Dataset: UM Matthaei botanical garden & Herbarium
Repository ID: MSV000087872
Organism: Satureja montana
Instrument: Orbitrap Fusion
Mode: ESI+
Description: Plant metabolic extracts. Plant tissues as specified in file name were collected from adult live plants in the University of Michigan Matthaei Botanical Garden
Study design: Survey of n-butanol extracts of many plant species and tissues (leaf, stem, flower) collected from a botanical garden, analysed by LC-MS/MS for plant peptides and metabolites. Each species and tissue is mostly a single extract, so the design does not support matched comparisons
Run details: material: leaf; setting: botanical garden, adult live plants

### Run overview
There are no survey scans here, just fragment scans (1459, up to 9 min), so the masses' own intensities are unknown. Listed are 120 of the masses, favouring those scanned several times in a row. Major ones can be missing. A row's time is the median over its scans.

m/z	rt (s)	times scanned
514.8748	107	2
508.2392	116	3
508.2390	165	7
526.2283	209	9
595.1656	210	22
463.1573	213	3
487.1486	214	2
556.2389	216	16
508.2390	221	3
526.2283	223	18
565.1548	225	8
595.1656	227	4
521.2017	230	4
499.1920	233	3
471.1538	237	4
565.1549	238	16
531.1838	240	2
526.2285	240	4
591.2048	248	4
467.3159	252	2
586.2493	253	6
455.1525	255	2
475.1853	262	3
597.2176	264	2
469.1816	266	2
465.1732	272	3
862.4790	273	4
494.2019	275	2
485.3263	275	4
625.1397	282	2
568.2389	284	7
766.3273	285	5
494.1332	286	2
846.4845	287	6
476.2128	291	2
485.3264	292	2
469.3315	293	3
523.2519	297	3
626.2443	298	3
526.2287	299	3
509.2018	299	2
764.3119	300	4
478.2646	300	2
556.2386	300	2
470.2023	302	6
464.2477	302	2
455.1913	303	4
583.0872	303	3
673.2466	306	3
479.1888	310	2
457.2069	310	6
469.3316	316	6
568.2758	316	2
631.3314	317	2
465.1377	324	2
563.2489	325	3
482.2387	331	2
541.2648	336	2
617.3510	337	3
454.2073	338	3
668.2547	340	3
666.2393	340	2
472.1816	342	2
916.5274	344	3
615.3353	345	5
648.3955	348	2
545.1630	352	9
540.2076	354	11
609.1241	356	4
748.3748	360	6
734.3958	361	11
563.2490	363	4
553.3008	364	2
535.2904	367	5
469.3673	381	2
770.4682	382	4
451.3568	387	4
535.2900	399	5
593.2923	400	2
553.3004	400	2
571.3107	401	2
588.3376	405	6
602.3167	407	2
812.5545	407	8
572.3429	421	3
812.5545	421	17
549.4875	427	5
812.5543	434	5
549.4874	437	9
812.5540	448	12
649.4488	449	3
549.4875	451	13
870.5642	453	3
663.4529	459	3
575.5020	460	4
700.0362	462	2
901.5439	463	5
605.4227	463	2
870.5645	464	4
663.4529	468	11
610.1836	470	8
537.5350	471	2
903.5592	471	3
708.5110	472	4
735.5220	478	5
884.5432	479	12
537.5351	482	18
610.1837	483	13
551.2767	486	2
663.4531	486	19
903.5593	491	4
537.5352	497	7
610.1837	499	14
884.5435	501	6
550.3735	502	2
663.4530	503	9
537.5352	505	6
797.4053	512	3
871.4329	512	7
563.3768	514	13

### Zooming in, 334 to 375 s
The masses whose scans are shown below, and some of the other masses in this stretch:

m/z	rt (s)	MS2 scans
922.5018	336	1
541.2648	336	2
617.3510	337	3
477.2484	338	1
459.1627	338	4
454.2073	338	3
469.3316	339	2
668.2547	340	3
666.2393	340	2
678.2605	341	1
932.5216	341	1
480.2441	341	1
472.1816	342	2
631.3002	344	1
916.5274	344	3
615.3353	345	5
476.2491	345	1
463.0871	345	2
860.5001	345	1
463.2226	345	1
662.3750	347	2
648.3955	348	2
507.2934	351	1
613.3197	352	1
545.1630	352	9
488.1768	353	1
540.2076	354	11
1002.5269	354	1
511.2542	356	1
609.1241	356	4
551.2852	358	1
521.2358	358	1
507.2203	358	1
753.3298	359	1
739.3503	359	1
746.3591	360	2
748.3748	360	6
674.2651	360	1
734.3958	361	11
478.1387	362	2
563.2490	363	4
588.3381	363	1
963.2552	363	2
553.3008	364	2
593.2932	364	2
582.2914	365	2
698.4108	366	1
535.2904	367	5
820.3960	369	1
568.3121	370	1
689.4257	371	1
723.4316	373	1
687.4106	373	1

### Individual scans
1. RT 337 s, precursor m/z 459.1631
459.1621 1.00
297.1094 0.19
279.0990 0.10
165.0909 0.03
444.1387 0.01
Likely formula C22H28O9 ([M+Na]+, ion C22H28NaO9+). Confidence 0.99.
Peak formulas, by exact mass: 459.1621: precursor; 297.1094: C16H18NaO4+; 279.0990: C16H16NaO3+; 165.0909: C10H13O2+

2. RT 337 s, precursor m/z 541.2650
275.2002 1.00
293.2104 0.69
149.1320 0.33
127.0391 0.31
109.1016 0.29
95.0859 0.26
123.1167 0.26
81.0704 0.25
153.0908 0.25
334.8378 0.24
Likely formula C27H40O11 ([M+H]+, ion C27H41O11+). Confidence 0.75.
Peak formulas, by exact mass: 293.2104: C18H29O3+; 275.2002: C18H27O2+; 153.0908: C9H13O2+; 149.1320: C11H17+; 127.0391: C6H7O3+; 123.1167: C9H15+; 109.1016: C8H13+; 95.0859: C7H11+; 81.0704: C6H9+

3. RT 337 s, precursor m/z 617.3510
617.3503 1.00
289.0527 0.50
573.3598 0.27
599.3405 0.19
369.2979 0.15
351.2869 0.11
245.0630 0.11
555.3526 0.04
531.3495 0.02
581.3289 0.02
Likely formula C29H54O12 ([M+Na]+, ion C29H54NaO12+). Confidence 0.88.
Peak formulas, by exact mass: 617.3503: precursor; 599.3405: C29H52NaO11+; 573.3598: C28H54NaO10+; 555.3526: C28H52NaO9+; 531.3495: C26H52NaO9+; 369.2979: C20H42NaO4+; 351.2869: C20H40NaO3+; 289.0527: C9H14NaO9+; 245.0630: C8H14NaO7+

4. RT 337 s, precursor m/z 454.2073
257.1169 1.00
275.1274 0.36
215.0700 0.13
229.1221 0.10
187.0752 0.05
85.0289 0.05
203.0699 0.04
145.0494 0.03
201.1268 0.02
Appears at about the same time as scan 1, and together they fit one molecule, C22H28O9, as [M+Na]+ there and [M+NH4]+ here. The ion is then C22H32NO9+.
Peak formulas, by exact mass: 275.1274: C16H19O4+; 257.1169: C16H17O3+; 229.1221: C15H17O2+; 215.0700: C13H11O3+; 203.0699: C12H11O3+; 187.0752: C12H11O2+; 85.0289: C4H5O2+

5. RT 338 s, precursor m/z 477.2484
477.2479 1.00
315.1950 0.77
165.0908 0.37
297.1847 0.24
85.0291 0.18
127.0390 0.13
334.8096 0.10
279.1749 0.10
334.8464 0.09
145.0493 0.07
The ion is C26H37O8+. Confidence 0.97.
Peak formulas, by exact mass: 477.2479: precursor; 315.1950: C20H27O3+; 297.1847: C20H25O2+; 279.1749: C20H23O+; 165.0908: C10H13O2+; 145.0493: C6H9O4+; 127.0390: C6H7O3+; 85.0291: C4H5O2+

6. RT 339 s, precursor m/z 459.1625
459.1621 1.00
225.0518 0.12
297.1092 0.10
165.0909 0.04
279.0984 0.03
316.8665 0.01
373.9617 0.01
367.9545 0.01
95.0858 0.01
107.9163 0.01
Tentative composition C22H28NaO9+. Confidence 0.75.
Peak formulas, by exact mass: 459.1621: precursor; 297.1092: C16H18NaO4+; 279.0984: C16H16NaO3+; 225.0518: C12H10NaO3+; 165.0909: C10H13O2+; 95.0858: C7H11+

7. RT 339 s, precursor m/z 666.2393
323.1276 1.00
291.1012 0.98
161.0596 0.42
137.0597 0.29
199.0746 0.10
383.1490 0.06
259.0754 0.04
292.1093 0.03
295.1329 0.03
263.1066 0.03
Likely formula C31H36O15 ([M+NH4]+, ion C31H40NO15+). Confidence 0.96. Class: 2-arylbenzofuran flavonoids.
Chance of each structure for C31H36O15 [M+NH4]+: 0.14 COc1cc(C2Oc3c(OC)cc(C=CCOC4OC(COC(=O)CC(=O)O)C(O)C(O)C4O)cc3C2COC(C)=O)ccc1O (in silico); 0.86 something else
Peak formulas, by exact mass: 383.1490: C22H23O6+; 323.1276: C20H19O4+; 291.1012: C19H15O3+; 199.0746: C13H11O2+; 161.0596: C10H9O2+; 137.0597: C8H9O2+

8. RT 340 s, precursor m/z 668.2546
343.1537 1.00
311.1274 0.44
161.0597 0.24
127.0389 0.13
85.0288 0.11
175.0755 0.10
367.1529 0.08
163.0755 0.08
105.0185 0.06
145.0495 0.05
Likely formula C31H38O15 ([M+NH4]+, ion C31H42NO15+). Confidence 0.96.
Peak formulas, by exact mass: 367.1529: C22H23O5+; 343.1537: C20H23O5+; 311.1274: C19H19O4+; 175.0755: C11H11O2+; 163.0755: C10H11O2+; 161.0597: C10H9O2+; 145.0495: C6H9O4+; 127.0389: C6H7O3+; 105.0185: C3H5O4+; 85.0288: C4H5O2+

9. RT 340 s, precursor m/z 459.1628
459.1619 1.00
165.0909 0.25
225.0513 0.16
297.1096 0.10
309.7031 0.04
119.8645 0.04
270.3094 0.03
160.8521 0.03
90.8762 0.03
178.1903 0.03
Tentative composition C22H28NaO9+. This scan alone may not settle the call. Confidence 0.73.
Peak formulas, by exact mass: 459.1619: precursor; 297.1096: C16H18NaO4+; 225.0513: C12H10NaO3+; 165.0909: C10H13O2+

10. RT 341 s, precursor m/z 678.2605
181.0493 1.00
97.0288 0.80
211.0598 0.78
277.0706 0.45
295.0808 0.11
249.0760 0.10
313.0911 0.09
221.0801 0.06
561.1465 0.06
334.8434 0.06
Likely formula C29H40O17 ([M+NH4]+, ion C29H44NO17+). Confidence 0.96. Class: Tannins.
Peak formulas, by exact mass: 561.1465: C23H29O16+; 313.0911: C14H17O8+; 295.0808: C14H15O7+; 277.0706: C14H13O6+; 249.0760: C13H13O5+; 221.0801: C12H13O4+; 211.0598: C10H11O5+; 181.0493: C9H9O4+; 97.0288: C5H5O2+

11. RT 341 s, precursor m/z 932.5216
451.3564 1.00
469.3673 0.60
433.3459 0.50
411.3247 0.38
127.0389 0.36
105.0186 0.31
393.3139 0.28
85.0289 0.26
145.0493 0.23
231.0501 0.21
Tentative composition C46H78NO18+. Confidence 0.83.
Peak formulas, by exact mass: 469.3673: C31H49O3+; 451.3564: C31H47O2+; 433.3459: C31H45O+; 411.3247: C28H43O2+; 393.3139: C28H41O+; 231.0501: C9H11O7+; 145.0493: C6H9O4+; 127.0389: C6H7O3+; 105.0186: C3H5O4+; 85.0289: C4H5O2+

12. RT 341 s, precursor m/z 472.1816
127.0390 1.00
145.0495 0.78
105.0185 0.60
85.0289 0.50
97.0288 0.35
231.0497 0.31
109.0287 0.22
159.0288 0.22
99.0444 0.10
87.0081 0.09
Likely formula C21H26O11 ([M+NH4]+, ion C21H30NO11+). Confidence 0.99.
Peak formulas, by exact mass: 231.0497: C9H11O7+; 159.0288: C6H7O5+; 145.0495: C6H9O4+; 127.0390: C6H7O3+; 109.0287: C6H5O2+; 105.0185: C3H5O4+; 99.0444: C5H7O2+; 97.0288: C5H5O2+; 87.0081: C3H3O3+; 85.0289: C4H5O2+

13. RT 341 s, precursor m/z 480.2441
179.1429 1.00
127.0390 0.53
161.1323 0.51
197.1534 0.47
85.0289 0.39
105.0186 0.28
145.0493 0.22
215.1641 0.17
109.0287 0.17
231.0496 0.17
Likely formula C21H34O11 ([M+NH4]+, ion C21H38NO11+). Confidence 0.99.
Peak formulas, by exact mass: 231.0496: C9H11O7+; 215.1641: C12H23O3+; 197.1534: C12H21O2+; 179.1429: C12H19O+; 161.1323: C12H17+; 145.0493: C6H9O4+; 127.0390: C6H7O3+; 109.0287: C6H5O2+; 105.0186: C3H5O4+; 85.0289: C4H5O2+

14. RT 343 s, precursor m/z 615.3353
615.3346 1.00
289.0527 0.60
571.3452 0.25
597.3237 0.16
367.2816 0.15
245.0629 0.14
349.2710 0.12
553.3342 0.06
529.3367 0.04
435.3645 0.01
Likely formula C29H52O12 ([M+Na]+, ion C29H52NaO12+). Confidence 0.92.
Peak formulas, by exact mass: 615.3346: precursor; 597.3237: C29H50NaO11+; 571.3452: C28H52NaO10+; 553.3342: C28H50NaO9+; 367.2816: C20H40NaO4+; 349.2710: C20H38NaO3+; 289.0527: C9H14NaO9+; 245.0629: C8H14NaO7+

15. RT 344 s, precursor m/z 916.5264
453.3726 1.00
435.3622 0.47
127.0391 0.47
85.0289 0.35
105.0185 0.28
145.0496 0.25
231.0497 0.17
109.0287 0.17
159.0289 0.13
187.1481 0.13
Likely formula C46H74O17 ([M+NH4]+, ion C46H78NO17+). Confidence 0.99.
Peak formulas, by exact mass: 453.3726: C31H49O2+; 435.3622: C31H47O+; 231.0497: C9H11O7+; 187.1481: C14H19+; 159.0289: C6H7O5+; 145.0496: C6H9O4+; 127.0391: C6H7O3+; 109.0287: C6H5O2+; 105.0185: C3H5O4+; 85.0289: C4H5O2+

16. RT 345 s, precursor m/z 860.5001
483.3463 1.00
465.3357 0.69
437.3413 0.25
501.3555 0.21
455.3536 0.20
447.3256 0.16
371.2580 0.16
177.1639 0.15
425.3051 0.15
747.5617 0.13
Likely formula C43H70O16 ([M+NH4]+, ion C43H74NO16+). Confidence 0.98.
Peak formulas, by exact mass: 501.3555: C31H49O5+; 483.3463: C31H47O4+; 465.3357: C31H45O3+; 455.3536: C30H47O3+; 447.3256: C31H43O2+; 437.3413: C30H45O2+; 425.3051: C28H41O3+; 371.2580: C24H35O3+; 177.1639: C13H21+

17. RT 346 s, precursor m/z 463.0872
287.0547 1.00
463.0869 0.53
The ion is C21H19O12+. Confidence 0.92. Class: Flavonoids.
Peak formulas, by exact mass: 463.0869: precursor; 287.0547: C15H11O6+

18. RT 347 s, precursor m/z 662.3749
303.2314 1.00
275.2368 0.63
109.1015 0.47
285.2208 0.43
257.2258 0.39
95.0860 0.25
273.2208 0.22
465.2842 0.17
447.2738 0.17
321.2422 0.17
Likely formula C32H52O13 ([M+NH4]+, ion C32H56NO13+). Confidence 0.99.
Peak formulas, by exact mass: 465.2842: C26H41O7+; 321.2422: C20H33O3+; 303.2314: C20H31O2+; 285.2208: C20H29O+; 275.2368: C19H31O+; 273.2208: C19H29O+; 257.2258: C19H29+; 109.1015: C8H13+; 95.0860: C7H11+

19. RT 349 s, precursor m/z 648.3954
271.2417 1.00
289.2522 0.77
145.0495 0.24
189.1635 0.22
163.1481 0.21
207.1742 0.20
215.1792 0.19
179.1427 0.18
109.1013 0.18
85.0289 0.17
C32H54O12, [M+NH4]+: Lyciumoside I or an isomer (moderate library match). C1(OCC(C)=CCCC(C)=CCCC(C)=CCCC(C)(C=C)OC2OC(CO)C(O)C(O)C2O)OC(CO)C(O)C(O)C1O. Class: Prenol lipids.
Peak formulas, by exact mass: 289.2522: C20H33O+; 271.2417: C20H31+; 215.1792: C16H23+; 189.1635: C14H21+; 163.1481: C12H19+; 145.0495: C6H9O4+; 109.1013: C8H13+

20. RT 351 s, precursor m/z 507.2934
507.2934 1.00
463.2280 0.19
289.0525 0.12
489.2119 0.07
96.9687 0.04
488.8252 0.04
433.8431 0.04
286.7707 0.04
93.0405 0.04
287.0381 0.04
The ion is C26H44NaO8+. This scan alone may not settle the call.

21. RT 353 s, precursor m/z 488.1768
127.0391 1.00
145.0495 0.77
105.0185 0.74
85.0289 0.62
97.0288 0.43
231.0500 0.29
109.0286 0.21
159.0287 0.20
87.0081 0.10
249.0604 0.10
Likely formula C21H26O12 ([M+NH4]+, ion C21H30NO12+). Confidence 0.97.
Peak formulas, by exact mass: 249.0604: C9H13O8+; 231.0500: C9H11O7+; 159.0287: C6H7O5+; 145.0495: C6H9O4+; 127.0391: C6H7O3+; 109.0286: C6H5O2+; 105.0185: C3H5O4+; 97.0288: C5H5O2+; 87.0081: C3H3O3+; 85.0289: C4H5O2+

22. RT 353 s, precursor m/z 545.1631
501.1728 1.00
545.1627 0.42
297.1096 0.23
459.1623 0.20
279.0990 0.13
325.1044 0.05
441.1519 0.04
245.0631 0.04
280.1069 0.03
Likely formula C25H30O12 ([M+Na]+, ion C25H30NaO12+). Confidence 0.99.
Chance of each structure for C25H30O12 [M+Na]+: 0.43 COc1ccc(C2=COC3CC(OC4OC(COC(=O)CC(=O)O)C(O)C(O)C4O)CCC3C2=O)cc1; 0.57 something else
Peak formulas, by exact mass: 545.1627: precursor; 501.1728: C24H30NaO10+; 459.1623: C22H28NaO9+; 325.1044: C17H18NaO5+; 297.1096: C16H18NaO4+; 279.0990: C16H16NaO3+

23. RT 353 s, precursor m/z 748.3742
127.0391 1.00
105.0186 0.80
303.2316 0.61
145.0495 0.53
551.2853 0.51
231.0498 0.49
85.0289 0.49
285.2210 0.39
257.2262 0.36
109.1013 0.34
Likely formula C35H54O16 ([M+NH4]+, ion C35H58NO16+). Confidence 0.93.
Peak formulas, by exact mass: 551.2853: C29H43O10+; 303.2316: C20H31O2+; 285.2210: C20H29O+; 257.2262: C19H29+; 231.0498: C9H11O7+; 145.0495: C6H9O4+; 127.0391: C6H7O3+; 109.1013: C8H13+; 105.0186: C3H5O4+; 85.0289: C4H5O2+

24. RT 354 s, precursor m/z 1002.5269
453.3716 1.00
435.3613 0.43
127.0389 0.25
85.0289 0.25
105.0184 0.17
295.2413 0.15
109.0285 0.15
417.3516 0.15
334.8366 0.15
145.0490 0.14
Likely formula C49H76O20 ([M+NH4]+, ion C49H80NO20+). Confidence 0.96.
Peak formulas, by exact mass: 453.3716: C31H49O2+; 435.3613: C31H47O+; 417.3516: C31H45+; 295.2413: C22H31+; 145.0490: C6H9O4+; 127.0389: C6H7O3+; 109.0285: C6H5O2+; 105.0184: C3H5O4+; 85.0289: C4H5O2+

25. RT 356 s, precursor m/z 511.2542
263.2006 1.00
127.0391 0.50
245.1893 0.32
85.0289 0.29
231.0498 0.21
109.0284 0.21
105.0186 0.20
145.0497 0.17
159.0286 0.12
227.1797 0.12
The ion is C26H39O10+. Confidence 0.96.
Peak formulas, by exact mass: 263.2006: C17H27O2+; 245.1893: C17H25O+; 231.0498: C9H11O7+; 227.1797: C17H23+; 159.0286: C6H7O5+; 145.0497: C6H9O4+; 127.0391: C6H7O3+; 109.0284: C6H5O2+; 105.0186: C3H5O4+; 85.0289: C4H5O2+

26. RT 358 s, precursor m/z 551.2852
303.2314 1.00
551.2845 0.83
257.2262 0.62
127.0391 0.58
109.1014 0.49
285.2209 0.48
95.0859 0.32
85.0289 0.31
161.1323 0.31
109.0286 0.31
The ion is C29H43O10+. Confidence 0.93.
Peak formulas, by exact mass: 551.2845: precursor; 303.2314: C20H31O2+; 285.2209: C20H29O+; 257.2262: C19H29+; 161.1323: C12H17+; 127.0391: C6H7O3+; 109.1014: C8H13+; 109.0286: C6H5O2+; 95.0859: C7H11+; 85.0289: C4H5O2+

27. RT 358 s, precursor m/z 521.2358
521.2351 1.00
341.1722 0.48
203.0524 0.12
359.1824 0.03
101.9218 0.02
The ion is C25H38NaO10+. Confidence 0.93.
Peak formulas, by exact mass: 521.2351: precursor; 359.1824: C19H28NaO5+; 341.1722: C19H26NaO4+; 203.0524: C6H12NaO6+

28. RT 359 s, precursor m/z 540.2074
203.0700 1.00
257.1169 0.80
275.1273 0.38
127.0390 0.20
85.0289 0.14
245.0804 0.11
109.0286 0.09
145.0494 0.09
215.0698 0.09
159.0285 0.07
Appears at about the same time as scan 22, and the two masses fit one molecule, C25H30O12, as [M+Na]+ there and [M+NH4]+ here. So this ion is probably C25H34NO12+.
Chance of each structure for C25H30O12 [M+NH4]+: 0.26 COc1ccc(C2=COC3CC(OC4OC(COC(=O)CC(=O)O)C(O)C(O)C4O)CCC3C2=O)cc1; 0.10 CCCC(=O)c1c(C)cc2cc(OC)cc(OC3OC(COC(=O)CC(=O)O)C(O)C(O)C3O)c2c1O (in silico); 0.64 something else
Peak formulas, by exact mass: 275.1273: C16H19O4+; 257.1169: C16H17O3+; 245.0804: C14H13O4+; 215.0698: C13H11O3+; 203.0700: C12H11O3+; 159.0285: C6H7O5+; 145.0494: C6H9O4+; 127.0390: C6H7O3+; 109.0286: C6H5O2+; 85.0289: C4H5O2+

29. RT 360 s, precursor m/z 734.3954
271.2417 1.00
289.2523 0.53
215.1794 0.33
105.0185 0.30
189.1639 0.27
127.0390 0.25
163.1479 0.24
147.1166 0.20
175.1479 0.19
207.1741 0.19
Likely formula C35H56O15 ([M+NH4]+, ion C35H60NO15+). Confidence 0.99. Class: Prenol lipids.
Peak formulas, by exact mass: 289.2523: C20H33O+; 271.2417: C20H31+; 215.1794: C16H23+; 207.1741: C14H23O+; 189.1639: C14H21+; 175.1479: C13H19+; 163.1479: C12H19+; 147.1166: C11H15+; 127.0390: C6H7O3+; 105.0185: C3H5O4+

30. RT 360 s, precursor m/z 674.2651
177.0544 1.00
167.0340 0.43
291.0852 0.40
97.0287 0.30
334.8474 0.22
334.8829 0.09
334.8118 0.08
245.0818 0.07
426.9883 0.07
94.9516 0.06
Tentative composition C30H44NO16+. Confidence 0.62.
Peak formulas, by exact mass: 291.0852: C15H15O6+; 245.0818: C14H13O4+; 177.0544: C10H9O3+; 167.0340: C8H7O4+; 97.0287: C5H5O2+

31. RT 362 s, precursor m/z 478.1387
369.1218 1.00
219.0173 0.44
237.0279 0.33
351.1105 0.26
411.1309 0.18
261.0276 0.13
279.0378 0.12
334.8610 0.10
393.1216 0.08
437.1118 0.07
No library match. Candidate ion formulas, none certain: C19H28NO11S+ 0.47.

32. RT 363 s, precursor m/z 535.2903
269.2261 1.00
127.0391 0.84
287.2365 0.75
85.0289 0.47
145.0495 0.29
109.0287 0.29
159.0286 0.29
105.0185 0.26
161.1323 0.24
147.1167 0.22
The ion is C29H43O9+. Confidence 0.93. Class: Prenol lipids.
Peak formulas, by exact mass: 287.2365: C20H31O+; 269.2261: C20H29+; 161.1323: C12H17+; 159.0286: C6H7O5+; 147.1167: C11H15+; 145.0495: C6H9O4+; 127.0391: C6H7O3+; 109.0287: C6H5O2+; 105.0185: C3H5O4+; 85.0289: C4H5O2+

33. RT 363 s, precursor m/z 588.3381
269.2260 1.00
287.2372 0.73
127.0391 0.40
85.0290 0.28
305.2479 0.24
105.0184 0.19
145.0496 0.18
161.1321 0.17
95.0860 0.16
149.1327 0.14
Likely formula C29H46O11 ([M+NH4]+, ion C29H50NO11+). Confidence 0.97. Class: Prenol lipids.
Peak formulas, by exact mass: 305.2479: C20H33O2+; 287.2372: C20H31O+; 269.2260: C20H29+; 161.1321: C12H17+; 149.1327: C11H17+; 145.0496: C6H9O4+; 127.0391: C6H7O3+; 105.0184: C3H5O4+; 95.0860: C7H11+; 85.0290: C4H5O2+

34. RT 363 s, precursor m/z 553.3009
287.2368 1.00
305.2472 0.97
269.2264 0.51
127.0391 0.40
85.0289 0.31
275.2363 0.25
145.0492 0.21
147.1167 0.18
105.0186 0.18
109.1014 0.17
Comes out with scan 33, and the two masses fit one molecule, C29H46O11, as [M+NH4]+ there and [M+H-H2O]+ here. So this ion is probably C29H45O10+.
Peak formulas, by exact mass: 305.2472: C20H33O2+; 287.2368: C20H31O+; 275.2363: C19H31O+; 269.2264: C20H29+; 147.1167: C11H15+; 145.0492: C6H9O4+; 127.0391: C6H7O3+; 109.1014: C8H13+; 105.0186: C3H5O4+; 85.0289: C4H5O2+

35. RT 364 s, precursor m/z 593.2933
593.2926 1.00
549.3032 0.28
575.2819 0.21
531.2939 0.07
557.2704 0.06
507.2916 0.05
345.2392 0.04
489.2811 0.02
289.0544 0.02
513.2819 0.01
Elutes with scan 33, and together they fit one molecule, C29H46O11, as [M+NH4]+ there and [M+Na]+ here. [M+Na]+ of C29H46O11; probably C=C1C(OC2OC(CO)C(O)C(O)C2O)CC2C(C)(C)C(O)CCC2(C)C1CCC(C)=CCOC(=O)CC(=O)O or a near isomer. Confidence 0.80. Class: Prenol lipids.
Chance of each structure for C29H46O11 [M+Na]+: 0.29 C=C1C(OC2OC(CO)C(O)C(O)C2O)CC2C(C)(C)C(O)CCC2(C)C1CCC(C)=CCOC(=O)CC(=O)O; 0.11 C=C1C(OC2OC(COC(=O)CC(=O)O)C(O)C(O)C2O)CC2C(C)(C)C(O)CCC2(C)C1CCC(C)=CCO; 0.60 something else
Peak formulas, by exact mass: 593.2926: precursor; 575.2819: C29H44NaO10+; 549.3032: C28H46NaO9+; 531.2939: C28H44NaO8+; 513.2819: C28H42NaO7+; 507.2916: C26H44NaO8+; 489.2811: C26H42NaO7+; 345.2392: C20H34NaO3+

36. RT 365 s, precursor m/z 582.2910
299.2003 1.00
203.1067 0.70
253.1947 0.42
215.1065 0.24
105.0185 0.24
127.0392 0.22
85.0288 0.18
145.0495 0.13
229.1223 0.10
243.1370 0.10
Tentative composition C29H44NO11+. Confidence 0.60.
Peak formulas, by exact mass: 299.2003: C20H27O2+; 253.1947: C19H25+; 243.1370: C16H19O2+; 229.1223: C15H17O2+; 215.1065: C14H15O2+; 203.1067: C13H15O2+; 145.0495: C6H9O4+; 127.0392: C6H7O3+; 105.0185: C3H5O4+; 85.0288: C4H5O2+

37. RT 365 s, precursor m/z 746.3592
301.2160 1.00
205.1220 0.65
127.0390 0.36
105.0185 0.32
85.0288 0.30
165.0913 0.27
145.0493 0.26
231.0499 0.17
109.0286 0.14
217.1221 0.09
Likely formula C35H52O16 ([M+NH4]+, ion C35H56NO16+). Confidence 0.99. Class: Prenol lipids.
Peak formulas, by exact mass: 301.2160: C20H29O2+; 231.0499: C9H11O7+; 217.1221: C14H17O2+; 205.1220: C13H17O2+; 165.0913: C10H13O2+; 145.0493: C6H9O4+; 127.0390: C6H7O3+; 109.0286: C6H5O2+; 105.0185: C3H5O4+; 85.0288: C4H5O2+

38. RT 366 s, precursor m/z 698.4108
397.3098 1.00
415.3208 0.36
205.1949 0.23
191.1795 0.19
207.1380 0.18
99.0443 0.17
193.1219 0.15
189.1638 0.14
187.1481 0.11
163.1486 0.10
Tentative composition C36H60NO12+. Confidence 0.59.
Peak formulas, by exact mass: 415.3208: C27H43O3+; 397.3098: C27H41O2+; 207.1380: C13H19O2+; 205.1949: C15H25+; 193.1219: C12H17O2+; 191.1795: C14H23+; 189.1638: C14H21+; 187.1481: C14H19+; 163.1486: C12H19+; 99.0443: C5H7O2+

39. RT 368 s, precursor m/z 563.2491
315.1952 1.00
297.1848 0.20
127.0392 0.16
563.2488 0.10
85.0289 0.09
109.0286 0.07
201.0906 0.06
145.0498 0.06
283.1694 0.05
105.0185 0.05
Likely formula C29H38O11 ([M+H]+, ion C29H39O11+). Confidence 0.85. Class: Prenol lipids.
Peak formulas, by exact mass: 563.2488: precursor; 315.1952: C20H27O3+; 297.1848: C20H25O2+; 283.1694: C19H23O2+; 201.0906: C13H13O2+; 145.0498: C6H9O4+; 127.0392: C6H7O3+; 109.0286: C6H5O2+; 105.0185: C3H5O4+; 85.0289: C4H5O2+

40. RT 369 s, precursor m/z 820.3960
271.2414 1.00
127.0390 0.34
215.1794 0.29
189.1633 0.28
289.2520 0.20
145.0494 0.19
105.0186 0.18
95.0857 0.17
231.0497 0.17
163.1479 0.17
Likely formula C38H58O18 ([M+NH4]+, ion C38H62NO18+). Confidence 0.96. Class: Prenol lipids.
Peak formulas, by exact mass: 289.2520: C20H33O+; 271.2414: C20H31+; 231.0497: C9H11O7+; 215.1794: C16H23+; 189.1633: C14H21+; 163.1479: C12H19+; 145.0494: C6H9O4+; 127.0390: C6H7O3+; 105.0186: C3H5O4+; 95.0857: C7H11+

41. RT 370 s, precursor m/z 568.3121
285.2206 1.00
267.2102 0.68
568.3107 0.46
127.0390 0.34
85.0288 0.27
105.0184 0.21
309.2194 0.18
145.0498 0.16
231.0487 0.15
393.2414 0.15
Tentative composition C29H46NO10+. Another ion of the same compound would help confirm this. Confidence 0.63.
Peak formulas, by exact mass: 568.3107: precursor; 393.2414: C26H33O3+; 285.2206: C20H29O+; 267.2102: C20H27+; 145.0498: C6H9O4+; 127.0390: C6H7O3+; 105.0184: C3H5O4+; 85.0288: C4H5O2+

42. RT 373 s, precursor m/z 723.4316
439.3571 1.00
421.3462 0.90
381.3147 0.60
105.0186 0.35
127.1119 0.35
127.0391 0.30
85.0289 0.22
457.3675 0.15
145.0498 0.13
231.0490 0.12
Likely formula C39H62O12 ([M+H]+, ion C39H63O12+). Confidence 0.72.
Peak formulas, by exact mass: 457.3675: C30H49O3+; 439.3571: C30H47O2+; 421.3462: C30H45O+; 381.3147: C27H41O+; 231.0490: C9H11O7+; 145.0498: C6H9O4+; 127.1119: C8H15O+; 127.0391: C6H7O3+; 105.0186: C3H5O4+; 85.0289: C4H5O2+

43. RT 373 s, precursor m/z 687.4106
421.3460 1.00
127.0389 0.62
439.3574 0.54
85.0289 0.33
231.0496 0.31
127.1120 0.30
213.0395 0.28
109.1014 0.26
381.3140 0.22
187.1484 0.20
Tentative composition C39H59O10+. Confidence 0.89.
Peak formulas, by exact mass: 439.3574: C30H47O2+; 421.3460: C30H45O+; 381.3140: C27H41O+; 231.0496: C9H11O7+; 213.0395: C9H9O6+; 187.1484: C14H19+; 127.1120: C8H15O+; 127.0389: C6H7O3+; 109.1014: C8H13+; 85.0289: C4H5O2+

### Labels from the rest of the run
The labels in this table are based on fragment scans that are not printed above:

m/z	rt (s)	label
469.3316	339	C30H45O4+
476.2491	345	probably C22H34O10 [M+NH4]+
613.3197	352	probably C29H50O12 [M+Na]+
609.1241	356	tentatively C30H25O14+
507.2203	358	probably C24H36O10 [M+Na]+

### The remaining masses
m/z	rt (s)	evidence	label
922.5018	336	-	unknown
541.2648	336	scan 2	probably C27H40O11 [M+H]+
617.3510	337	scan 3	probably C29H54O12 [M+Na]+
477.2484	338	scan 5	C26H37O8+
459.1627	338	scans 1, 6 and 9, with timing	probably [M+Na]+ of the molecule that gives 454.2073 (C22H28O9)
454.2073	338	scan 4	probably C22H28O9 [M+NH4]+
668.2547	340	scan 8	probably C31H38O15 [M+NH4]+
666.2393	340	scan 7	probably C31H36O15 [M+NH4]+
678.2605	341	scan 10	probably C29H40O17 [M+NH4]+
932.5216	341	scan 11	tentatively C46H78NO18+
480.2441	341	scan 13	probably C21H34O11 [M+NH4]+
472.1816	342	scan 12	probably C21H26O11 [M+NH4]+
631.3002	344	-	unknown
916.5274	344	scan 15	probably C46H74O17 [M+NH4]+
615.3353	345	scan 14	probably C29H52O12 [M+Na]+
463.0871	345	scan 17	C21H19O12+
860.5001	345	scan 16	probably C43H70O16 [M+NH4]+
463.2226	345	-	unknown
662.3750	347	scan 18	probably C32H52O13 [M+NH4]+
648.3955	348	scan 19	tentatively Lyciumoside I or an isomer, C32H54O12 [M+NH4]+
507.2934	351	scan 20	probably C26H44NaO8+
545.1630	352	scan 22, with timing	probably [M+Na]+ of the molecule that gives 540.2076 (C25H30O12)
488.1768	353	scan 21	probably C21H26O12 [M+NH4]+
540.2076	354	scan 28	probably C25H30O12 [M+NH4]+
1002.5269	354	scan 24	probably C49H76O20 [M+NH4]+
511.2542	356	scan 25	C26H39O10+
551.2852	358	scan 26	C29H43O10+
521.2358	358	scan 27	C25H38NaO10+
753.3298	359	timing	probably [M+Na]+ of the molecule that gives 748.3748 (C35H54O16)
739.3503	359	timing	probably [M+Na]+ of the molecule that gives 734.3958 (C35H56O15)
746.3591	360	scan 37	probably C35H52O16 [M+NH4]+
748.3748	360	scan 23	probably C35H54O16 [M+NH4]+
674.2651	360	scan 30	tentatively C30H44NO16+
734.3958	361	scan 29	probably C35H56O15 [M+NH4]+
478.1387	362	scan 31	unknown
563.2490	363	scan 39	probably C29H38O11 [M+H]+
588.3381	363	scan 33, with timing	probably [M+NH4]+ of the molecule that gives 593.2932 (C29H46O11)
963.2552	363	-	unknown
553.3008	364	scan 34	probably C29H44O10 [M+H]+
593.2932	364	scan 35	likely C=C1C(OC2OC(CO)C(O)C(O)C2O)CC2C(C)(C)C(O)CCC2(C)C1CCC(C)=CCOC(=O)CC(=O)O or an isomer, C29H46O11 [M+Na]+
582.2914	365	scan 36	tentatively C29H44NO11+
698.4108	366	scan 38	tentatively C36H60NO12+
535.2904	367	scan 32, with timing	probably [M+H-H2O]+ of the molecule that gives 553.3008 (C29H44O10)
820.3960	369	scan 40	probably C38H58O18 [M+NH4]+
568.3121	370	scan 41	tentatively C29H46NO10+
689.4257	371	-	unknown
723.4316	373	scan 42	probably C39H62O12 [M+H]+
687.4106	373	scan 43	tentatively C39H59O10+

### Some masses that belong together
- At 338 s, 2 masses probably come from one molecule, C22H28O9: 454.2073 [M+NH4]+ and 459.1627 [M+Na]+.
- At 354 s, 2 masses probably come from one molecule, C25H30O12: 540.2076 [M+NH4]+ and 545.1630 [M+Na]+.
- At 360 s, 2 masses probably come from one molecule, C35H54O16: 748.3748 [M+NH4]+ and 753.3298 [M+Na]+.
- At 361 s, 2 masses probably come from one molecule, C35H56O15: 734.3958 [M+NH4]+ and 739.3503 [M+Na]+.
- At 364 s, 2 masses probably come from one molecule, C29H44O10: 553.3008 [M+H]+ and 535.2904 [M+H-H2O]+.
- At 364 s, 2 masses probably come from one molecule, likely C=C1C(OC2OC(CO)C(O)C(O)C2O)CC2C(C)(C)C(O)CCC2(C)C1CCC(C)=CCOC(=O)CC(=O)O or an isomer (C29H46O11): 593.2932 [M+Na]+ and 588.3381 [M+NH4]+.